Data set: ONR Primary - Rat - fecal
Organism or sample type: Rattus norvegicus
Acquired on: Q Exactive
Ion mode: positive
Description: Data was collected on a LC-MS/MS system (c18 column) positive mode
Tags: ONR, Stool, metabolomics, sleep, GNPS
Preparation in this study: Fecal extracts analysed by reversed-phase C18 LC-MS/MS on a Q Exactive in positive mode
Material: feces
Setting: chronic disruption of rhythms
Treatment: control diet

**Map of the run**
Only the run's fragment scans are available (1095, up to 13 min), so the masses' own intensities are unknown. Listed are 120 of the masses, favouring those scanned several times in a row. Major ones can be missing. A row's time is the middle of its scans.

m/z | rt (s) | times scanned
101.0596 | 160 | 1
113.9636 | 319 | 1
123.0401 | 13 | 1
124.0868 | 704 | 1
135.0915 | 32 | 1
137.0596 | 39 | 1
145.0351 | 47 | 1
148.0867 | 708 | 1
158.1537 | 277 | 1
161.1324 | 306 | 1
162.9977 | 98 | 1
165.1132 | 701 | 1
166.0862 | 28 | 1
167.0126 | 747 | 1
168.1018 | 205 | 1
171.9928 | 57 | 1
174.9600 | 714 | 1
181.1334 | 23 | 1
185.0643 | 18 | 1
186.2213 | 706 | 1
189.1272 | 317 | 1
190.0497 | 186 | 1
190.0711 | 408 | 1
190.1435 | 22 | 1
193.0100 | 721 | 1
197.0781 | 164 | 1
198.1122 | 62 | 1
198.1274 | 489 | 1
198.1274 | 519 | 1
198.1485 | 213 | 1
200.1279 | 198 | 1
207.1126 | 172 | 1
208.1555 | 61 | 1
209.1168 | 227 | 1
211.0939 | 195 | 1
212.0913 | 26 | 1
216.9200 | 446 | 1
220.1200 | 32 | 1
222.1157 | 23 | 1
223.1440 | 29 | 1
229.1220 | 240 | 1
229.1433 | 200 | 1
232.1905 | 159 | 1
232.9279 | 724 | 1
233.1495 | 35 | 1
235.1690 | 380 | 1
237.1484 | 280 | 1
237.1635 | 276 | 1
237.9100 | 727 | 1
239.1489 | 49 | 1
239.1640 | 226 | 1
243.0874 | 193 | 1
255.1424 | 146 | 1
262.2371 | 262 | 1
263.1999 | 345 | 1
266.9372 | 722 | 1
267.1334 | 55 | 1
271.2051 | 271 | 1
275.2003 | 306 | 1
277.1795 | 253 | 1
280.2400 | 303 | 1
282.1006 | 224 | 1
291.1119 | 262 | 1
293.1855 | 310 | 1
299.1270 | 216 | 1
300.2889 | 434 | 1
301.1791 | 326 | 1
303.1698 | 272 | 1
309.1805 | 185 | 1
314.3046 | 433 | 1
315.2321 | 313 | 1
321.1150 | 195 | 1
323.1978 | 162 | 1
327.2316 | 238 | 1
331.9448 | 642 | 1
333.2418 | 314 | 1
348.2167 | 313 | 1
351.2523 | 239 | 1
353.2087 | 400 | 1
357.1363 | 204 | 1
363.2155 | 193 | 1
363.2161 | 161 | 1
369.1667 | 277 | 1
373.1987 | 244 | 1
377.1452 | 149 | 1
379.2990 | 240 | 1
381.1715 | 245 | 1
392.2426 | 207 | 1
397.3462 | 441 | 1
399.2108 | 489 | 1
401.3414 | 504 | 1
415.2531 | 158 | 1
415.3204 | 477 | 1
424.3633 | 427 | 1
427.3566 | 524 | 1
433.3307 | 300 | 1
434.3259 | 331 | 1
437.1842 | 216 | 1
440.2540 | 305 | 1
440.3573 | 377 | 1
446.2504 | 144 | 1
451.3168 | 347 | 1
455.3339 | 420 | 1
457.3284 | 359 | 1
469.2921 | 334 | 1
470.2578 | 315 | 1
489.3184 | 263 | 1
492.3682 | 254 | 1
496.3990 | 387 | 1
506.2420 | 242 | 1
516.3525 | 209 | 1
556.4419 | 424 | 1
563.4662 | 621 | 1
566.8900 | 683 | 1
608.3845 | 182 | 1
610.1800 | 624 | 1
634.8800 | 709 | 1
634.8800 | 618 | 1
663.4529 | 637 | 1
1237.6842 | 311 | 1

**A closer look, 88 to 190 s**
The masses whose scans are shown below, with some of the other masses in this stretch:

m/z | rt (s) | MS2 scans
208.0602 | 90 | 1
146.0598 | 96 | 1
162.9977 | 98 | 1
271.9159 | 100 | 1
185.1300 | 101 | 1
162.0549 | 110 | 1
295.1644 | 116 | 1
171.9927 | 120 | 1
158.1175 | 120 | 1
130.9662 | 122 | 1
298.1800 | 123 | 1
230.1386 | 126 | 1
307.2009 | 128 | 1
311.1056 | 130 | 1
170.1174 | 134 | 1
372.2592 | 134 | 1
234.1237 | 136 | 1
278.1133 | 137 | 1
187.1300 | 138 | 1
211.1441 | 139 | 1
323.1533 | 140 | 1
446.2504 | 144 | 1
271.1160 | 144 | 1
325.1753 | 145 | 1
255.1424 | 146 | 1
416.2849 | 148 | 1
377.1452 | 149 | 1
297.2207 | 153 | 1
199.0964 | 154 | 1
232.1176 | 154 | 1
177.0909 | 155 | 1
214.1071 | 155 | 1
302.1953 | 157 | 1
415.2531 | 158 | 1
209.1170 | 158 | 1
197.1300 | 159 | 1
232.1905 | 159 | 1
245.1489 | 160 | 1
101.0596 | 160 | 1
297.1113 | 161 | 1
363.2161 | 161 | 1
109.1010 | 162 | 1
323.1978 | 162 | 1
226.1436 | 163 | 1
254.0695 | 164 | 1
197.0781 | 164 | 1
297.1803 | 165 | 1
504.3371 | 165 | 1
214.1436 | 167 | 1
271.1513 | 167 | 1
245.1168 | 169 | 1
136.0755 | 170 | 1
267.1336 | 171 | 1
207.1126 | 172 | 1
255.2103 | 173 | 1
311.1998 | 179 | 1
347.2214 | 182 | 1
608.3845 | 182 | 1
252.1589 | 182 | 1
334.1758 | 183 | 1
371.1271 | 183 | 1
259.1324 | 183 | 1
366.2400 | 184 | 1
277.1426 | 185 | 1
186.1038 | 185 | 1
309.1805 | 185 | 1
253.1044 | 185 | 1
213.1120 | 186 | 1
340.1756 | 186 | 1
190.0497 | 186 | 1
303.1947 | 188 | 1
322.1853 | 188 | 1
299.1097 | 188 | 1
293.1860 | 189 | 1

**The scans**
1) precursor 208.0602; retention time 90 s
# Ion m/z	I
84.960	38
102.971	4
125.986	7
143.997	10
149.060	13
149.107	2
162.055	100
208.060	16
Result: Ion C10H10NO4+, likely [M+H]+ of C10H9NO4; structure open. (p = 0.89).
Assigned peaks:
208.060: C10H10NO4+ precursor
162.055: C9H8NO2+ loss of CH2O2
149.060: C9H9O2+ loss of CHNO2

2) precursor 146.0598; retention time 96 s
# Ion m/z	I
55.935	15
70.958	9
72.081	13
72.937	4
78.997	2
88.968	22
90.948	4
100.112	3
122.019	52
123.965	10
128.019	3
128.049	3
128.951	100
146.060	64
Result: Composition C9H8NO+; not identified further. This scan alone may not settle the call. Much of the strong signal is not assigned to this ion.

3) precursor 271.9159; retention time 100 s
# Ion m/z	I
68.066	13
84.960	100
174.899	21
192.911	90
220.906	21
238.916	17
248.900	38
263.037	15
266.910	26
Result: Likely inorganic or metal-containing ion. (p = 0.80)

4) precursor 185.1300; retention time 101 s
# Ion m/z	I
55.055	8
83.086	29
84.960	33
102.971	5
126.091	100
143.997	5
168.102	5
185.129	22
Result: Ion C9H17N2O2+, likely [M+H]+ of C9H16N2O2; structure open. (p = 0.86).
Assigned peaks:
185.129: C9H17N2O2+ precursor
168.102: C9H14NO2+ loss of NH3
126.091: C7H12NO+ loss of C2H5NO
83.086: C6H11+
55.055: C4H7+

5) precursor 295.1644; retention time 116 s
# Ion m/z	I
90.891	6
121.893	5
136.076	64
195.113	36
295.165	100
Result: Ion C15H23N2O4+, likely [M+H]+ of C15H22N2O4; structure open. (p = 0.71). Class: Carboxylic acids and derivatives.
Assigned peaks:
295.165: C15H23N2O4+ precursor
195.113: C10H15N2O2+
136.076: C8H10NO+
Candidates for C15H22N2O4 [M+H]+, with the chance of each:
H-Tyr-Ile-OH, CCC(C)C(NC(=O)C(N)Cc1ccc(O)cc1)C(=O)O 0.14
something else 0.86

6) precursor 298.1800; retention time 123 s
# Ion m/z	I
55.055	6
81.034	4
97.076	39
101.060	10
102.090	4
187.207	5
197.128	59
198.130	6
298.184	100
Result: Low-mass fragments fit 101.060 C5H9O2+, 97.076 C5H9N2+, 55.055 C4H7+.

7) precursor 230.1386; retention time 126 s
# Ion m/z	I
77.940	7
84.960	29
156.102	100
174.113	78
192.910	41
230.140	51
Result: Tentative composition C11H20NO4+. This ion alone may not settle the call. (p = 0.60).
Assigned peaks:
230.140: C11H20NO4+ precursor
174.113: C8H16NO3+ loss of C3H4O
156.102: C8H14NO2+ loss of C3H6O2

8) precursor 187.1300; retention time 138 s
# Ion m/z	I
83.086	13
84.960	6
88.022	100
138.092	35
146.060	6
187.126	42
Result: Unknown.

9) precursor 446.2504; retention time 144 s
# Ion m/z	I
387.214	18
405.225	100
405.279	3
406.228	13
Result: Tentative composition C23H37NNaO6+. This ion alone may not settle the call. (p = 0.67).
Assigned peaks:
405.225: C21H34NaO6+ loss of C2H3N
387.214: C21H32NaO5+ loss of C2H5NO

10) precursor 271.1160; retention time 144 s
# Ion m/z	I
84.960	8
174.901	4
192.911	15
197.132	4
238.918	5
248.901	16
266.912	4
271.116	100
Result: Likely inorganic or metal-containing ion. (p = 0.80)

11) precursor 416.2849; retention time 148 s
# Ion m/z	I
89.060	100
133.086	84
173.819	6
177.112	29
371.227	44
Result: Ion C18H42NO9+, likely [M+NH4]+ of C18H38O9; structure open. (p = 0.83). Class: Organooxygen compounds.
Assigned peaks:
371.227: C16H35O9+ loss of C2H7N
177.112: C8H17O4+
133.086: C6H13O3+
89.060: C4H9O2+
Candidates for C18H38O9 [M+NH4]+, with the chance of each:
3,6,9,12,15,18,21,24-octaoxahexacosan-1-ol, CCOCCOCCOCCOCCOCCOCCOCCOCCO 0.41
something else 0.59

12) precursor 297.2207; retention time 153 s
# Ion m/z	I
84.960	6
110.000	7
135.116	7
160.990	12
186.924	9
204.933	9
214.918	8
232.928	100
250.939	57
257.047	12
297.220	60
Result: Likely inorganic or metal-containing ion. (p = 0.80)

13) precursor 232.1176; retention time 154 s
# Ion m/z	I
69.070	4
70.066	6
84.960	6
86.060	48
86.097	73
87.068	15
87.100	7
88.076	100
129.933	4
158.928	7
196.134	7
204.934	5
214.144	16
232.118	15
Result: Composition C10H18NO5+; not identified further. This scan alone may not settle the call. (p = 0.94).
Assigned peaks:
232.118: C10H18NO5+ precursor
88.076: C4H10NO+
86.097: C5H12N+
86.060: C4H8NO+
70.066: C4H8N+

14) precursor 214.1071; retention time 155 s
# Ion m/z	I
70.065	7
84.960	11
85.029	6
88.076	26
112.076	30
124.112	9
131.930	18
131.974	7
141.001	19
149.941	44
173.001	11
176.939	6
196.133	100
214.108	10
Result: Composition C10H16NO4+; not identified further. This scan alone may not settle the call. Much of the strong signal is not assigned to this ion.

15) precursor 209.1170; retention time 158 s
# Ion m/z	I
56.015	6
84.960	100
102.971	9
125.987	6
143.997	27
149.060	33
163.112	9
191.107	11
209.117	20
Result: Composition C12H17O3+; not identified further. This scan alone may not settle the call. Much of the strong signal is not assigned to this ion.

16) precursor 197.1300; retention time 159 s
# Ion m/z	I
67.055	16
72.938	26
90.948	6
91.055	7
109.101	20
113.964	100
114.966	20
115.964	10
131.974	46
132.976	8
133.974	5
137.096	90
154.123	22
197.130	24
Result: Low-mass fragments fit 154.123 C9H16NO+, 137.096 C9H13O+, 109.101 C8H13+, 91.055 C7H7+, 67.055 C5H7+.

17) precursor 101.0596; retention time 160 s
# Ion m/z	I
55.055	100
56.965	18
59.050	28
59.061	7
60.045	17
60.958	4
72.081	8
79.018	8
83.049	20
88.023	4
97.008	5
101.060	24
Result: Tentatively 5-valerolactone, O=C1CCCCO1 or a related isomer (C5H8O2, [M+H]+). (p = 0.53). Class: Lactones.
Assigned peaks:
101.060: C5H9O2+ precursor
83.049: C5H7O+ loss of H2O
59.050: C3H7O+ loss of C2H2O
55.055: C4H7+ loss of CH2O2
Candidates for C5H8O2 [M+H]+, with the chance of each:
5-valerolactone, O=C1CCCCO1 0.32
Gamma-Valerolactone, CC1CCC(=O)O1 0.05
something else 0.63

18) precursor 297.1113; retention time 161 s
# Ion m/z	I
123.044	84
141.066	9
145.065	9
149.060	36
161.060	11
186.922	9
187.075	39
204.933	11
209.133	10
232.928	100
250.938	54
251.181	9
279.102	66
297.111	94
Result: Ion C18H17O4+, likely [M+H]+ of C18H16O4; structure open. (p = 0.71).
Assigned peaks:
297.111: C18H17O4+ precursor
279.102: C18H15O3+ loss of H2O
209.133: C16H17+ loss of C2O4
187.075: C12H11O2+
161.060: C10H9O2+
149.060: C9H9O2+
145.065: C10H9O+
123.044: C7H7O2+

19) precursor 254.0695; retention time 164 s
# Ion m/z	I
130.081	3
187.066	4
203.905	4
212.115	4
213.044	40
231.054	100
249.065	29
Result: Likely metal adduct ion. (p = 0.73)

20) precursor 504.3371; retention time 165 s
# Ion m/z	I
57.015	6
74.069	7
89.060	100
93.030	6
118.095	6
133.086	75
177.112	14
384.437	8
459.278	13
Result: Tentatively CCOCCOCCOCCOCCOCCOCCOCCOCCOCCOCCO (C22H46O11, [M+NH4]+). (p = 0.62). Class: Organooxygen compounds.
Assigned peaks:
177.112: C8H17O4+
133.086: C6H13O3+
89.060: C4H9O2+
Candidates for C22H46O11 [M+NH4]+, with the chance of each:
CCOCCOCCOCCOCCOCCOCCOCCOCCOCCOCCO 0.62
OCCOCCOCCOCCOCCCCOCCOCCOCCOCCOCCO 0.03
something else 0.35

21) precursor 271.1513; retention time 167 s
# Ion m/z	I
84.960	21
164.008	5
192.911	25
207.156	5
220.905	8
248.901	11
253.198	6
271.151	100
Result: Likely inorganic or metal-containing ion. This scan alone may not settle the call. (p = 0.78)

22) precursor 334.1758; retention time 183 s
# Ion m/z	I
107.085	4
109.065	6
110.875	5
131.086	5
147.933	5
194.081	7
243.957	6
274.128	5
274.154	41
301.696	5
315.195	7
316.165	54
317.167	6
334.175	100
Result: Tentative composition C17H24N3O4+. This scan alone may not settle the call. (p = 0.78).
Assigned peaks:
334.175: C17H24N3O4+ precursor
316.165: C17H22N3O3+ loss of H2O
194.081: C10H12NO3+
131.086: C10H11+
109.065: C7H9O+
107.085: C8H11+

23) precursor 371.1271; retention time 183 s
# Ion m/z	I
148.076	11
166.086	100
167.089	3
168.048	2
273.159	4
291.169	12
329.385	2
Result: Candidate ion formulas, none certain: C16H23N2O6S+, score 0.10.

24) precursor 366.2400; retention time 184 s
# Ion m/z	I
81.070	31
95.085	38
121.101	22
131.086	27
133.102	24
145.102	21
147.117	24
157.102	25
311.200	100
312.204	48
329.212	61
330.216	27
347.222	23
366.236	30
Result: Low-mass fragments fit 147.117 C11H15+, 145.102 C11H13+, 133.102 C10H13+, 131.086 C10H11+, 121.101 C9H13+, 95.085 C7H11+, 81.070 C6H9+.

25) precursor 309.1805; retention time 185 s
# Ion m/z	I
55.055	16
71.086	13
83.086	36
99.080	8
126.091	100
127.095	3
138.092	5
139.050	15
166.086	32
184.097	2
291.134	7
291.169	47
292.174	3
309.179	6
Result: Tentative composition C16H25N2O4+. This ion alone may not settle the call. (p = 0.64).
Assigned peaks:
309.179: C16H25N2O4+ precursor
166.086: C9H12NO2+
139.050: C6H7N2O2+
138.092: C8H12NO+
126.091: C7H12NO+
99.080: C6H11O+
83.086: C6H11+
71.086: C5H11+
55.055: C4H7+

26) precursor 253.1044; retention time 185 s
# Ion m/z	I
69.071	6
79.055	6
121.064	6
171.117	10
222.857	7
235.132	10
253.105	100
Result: Tentative composition C11H18NaO5+. This ion alone may not settle the call.

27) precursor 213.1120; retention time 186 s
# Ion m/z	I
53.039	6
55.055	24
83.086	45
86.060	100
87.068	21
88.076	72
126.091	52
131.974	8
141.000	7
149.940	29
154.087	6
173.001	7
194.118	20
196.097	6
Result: Tentative composition C11H17O4+. This ion alone may not settle the call. Much of the strong signal is not assigned to this ion.

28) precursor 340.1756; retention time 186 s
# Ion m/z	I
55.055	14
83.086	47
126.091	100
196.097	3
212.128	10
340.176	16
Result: Tentative composition C17H26NO6+. (p = 0.86).
Assigned peaks:
340.176: C17H26NO6+ precursor
212.128: C11H18NO3+
126.091: C7H12NO+
83.086: C6H11+
55.055: C4H7+

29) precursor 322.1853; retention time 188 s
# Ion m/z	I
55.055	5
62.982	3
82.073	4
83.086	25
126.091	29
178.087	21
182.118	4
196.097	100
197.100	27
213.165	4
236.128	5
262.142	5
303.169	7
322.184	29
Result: Tentative composition C17H25N2O4+. What was isolated is the M+1 isotope of that ion. (p = 0.54)

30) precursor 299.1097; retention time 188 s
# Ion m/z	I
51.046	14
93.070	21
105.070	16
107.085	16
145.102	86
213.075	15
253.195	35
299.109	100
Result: Tentatively 3R-[3R-(3R-Hydroxybutyryloxy)-butyryloxy)buteric acid, CC(O)CC(=O)OC(C)CC(=O)OC(C)CC(=O)O (C12H20O7, [M+Na]+). This scan alone may not settle the call. (p = 0.52).
Assigned peaks:
299.109: C12H20NaO7+ precursor
145.102: C11H13+
107.085: C8H11+
105.070: C8H9+
93.070: C7H9+
Candidates for C12H20O7 [M+Na]+, with the chance of each:
3R-[3R-(3R-Hydroxybutyryloxy)-butyryloxy)buteric acid, CC(O)CC(=O)OC(C)CC(=O)OC(C)CC(=O)O 0.52
2-[3-(4-hydroxybutanoyloxy)butanoyloxy]butanoic acid, CCC(OC(=O)CC(C)OC(=O)CCCO)C(=O)O 0.03
something else 0.45

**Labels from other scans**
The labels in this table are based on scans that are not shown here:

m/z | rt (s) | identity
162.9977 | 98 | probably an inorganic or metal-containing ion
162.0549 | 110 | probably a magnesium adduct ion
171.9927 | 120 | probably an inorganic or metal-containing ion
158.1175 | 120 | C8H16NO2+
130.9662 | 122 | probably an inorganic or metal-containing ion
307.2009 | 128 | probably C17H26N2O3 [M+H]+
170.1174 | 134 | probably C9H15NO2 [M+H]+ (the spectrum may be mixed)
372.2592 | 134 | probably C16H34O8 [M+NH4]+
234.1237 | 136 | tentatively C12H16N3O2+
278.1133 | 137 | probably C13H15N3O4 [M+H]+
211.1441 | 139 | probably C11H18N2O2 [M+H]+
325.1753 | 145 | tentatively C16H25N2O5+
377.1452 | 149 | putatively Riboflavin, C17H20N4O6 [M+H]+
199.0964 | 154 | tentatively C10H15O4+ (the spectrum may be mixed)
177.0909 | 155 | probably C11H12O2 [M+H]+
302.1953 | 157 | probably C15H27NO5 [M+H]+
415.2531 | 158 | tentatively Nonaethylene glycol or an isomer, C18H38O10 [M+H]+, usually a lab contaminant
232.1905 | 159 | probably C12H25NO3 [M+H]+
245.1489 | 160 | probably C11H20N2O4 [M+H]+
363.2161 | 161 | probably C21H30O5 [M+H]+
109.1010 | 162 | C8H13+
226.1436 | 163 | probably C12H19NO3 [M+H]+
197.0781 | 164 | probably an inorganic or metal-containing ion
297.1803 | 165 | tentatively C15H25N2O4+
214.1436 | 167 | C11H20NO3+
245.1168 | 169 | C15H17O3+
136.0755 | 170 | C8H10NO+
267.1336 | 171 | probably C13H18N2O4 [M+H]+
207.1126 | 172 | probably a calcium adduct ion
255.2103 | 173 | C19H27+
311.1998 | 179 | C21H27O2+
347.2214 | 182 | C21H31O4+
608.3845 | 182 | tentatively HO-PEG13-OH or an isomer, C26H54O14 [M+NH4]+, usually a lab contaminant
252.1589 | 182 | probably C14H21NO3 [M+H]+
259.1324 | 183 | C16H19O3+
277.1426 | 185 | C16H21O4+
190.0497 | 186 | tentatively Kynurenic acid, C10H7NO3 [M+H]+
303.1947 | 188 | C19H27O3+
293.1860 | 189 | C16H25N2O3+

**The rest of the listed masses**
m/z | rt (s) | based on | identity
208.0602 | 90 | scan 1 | probably C10H9NO4 [M+H]+
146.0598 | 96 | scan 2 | probably C9H8NO+ (the spectrum may be mixed)
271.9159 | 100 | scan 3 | probably an inorganic or metal-containing ion
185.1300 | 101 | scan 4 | probably C9H16N2O2 [M+H]+
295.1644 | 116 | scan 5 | probably C15H22N2O4 [M+H]+
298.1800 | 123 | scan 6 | no label
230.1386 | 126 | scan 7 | tentatively C11H20NO4+
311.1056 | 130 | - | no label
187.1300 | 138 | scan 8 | no label
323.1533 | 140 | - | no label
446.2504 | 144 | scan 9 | tentatively C23H37NNaO6+
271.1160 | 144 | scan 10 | probably an inorganic or metal-containing ion
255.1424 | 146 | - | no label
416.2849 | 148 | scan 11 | probably C18H38O9 [M+NH4]+
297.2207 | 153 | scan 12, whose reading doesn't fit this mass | no label
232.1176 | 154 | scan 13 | probably C10H18NO5+
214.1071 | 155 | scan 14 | probably C10H16NO4+ (the spectrum may be mixed)
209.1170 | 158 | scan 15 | probably C12H17O3+ (the spectrum may be mixed)
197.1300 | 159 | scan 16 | no label
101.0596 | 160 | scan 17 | tentatively 5-valerolactone or an isomer, C5H8O2 [M+H]+
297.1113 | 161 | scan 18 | probably C18H16O4 [M+H]+
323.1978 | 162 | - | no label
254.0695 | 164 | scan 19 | probably a metal adduct ion
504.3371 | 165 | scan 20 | tentatively CCOCCOCCOCCOCCOCCOCCOCCOCCOCCOCCO, C22H46O11 [M+NH4]+, usually a lab contaminant
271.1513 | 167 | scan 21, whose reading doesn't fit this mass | no label
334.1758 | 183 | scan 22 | tentatively C17H24N3O4+
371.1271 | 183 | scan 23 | no label
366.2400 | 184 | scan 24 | no label
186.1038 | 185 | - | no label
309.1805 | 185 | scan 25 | tentatively C16H25N2O4+
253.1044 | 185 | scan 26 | tentatively C11H18NaO5+
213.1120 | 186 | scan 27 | tentatively C11H17O4+ (the spectrum may be mixed)
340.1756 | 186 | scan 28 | tentatively C17H26NO6+
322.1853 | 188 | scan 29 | perhaps an isotope peak of C17H25N2O4+
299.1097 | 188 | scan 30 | tentatively 3R-[3R-(3R-Hydroxybutyryloxy)-butyryloxy)buteric acid, C12H20O7 [M+Na]+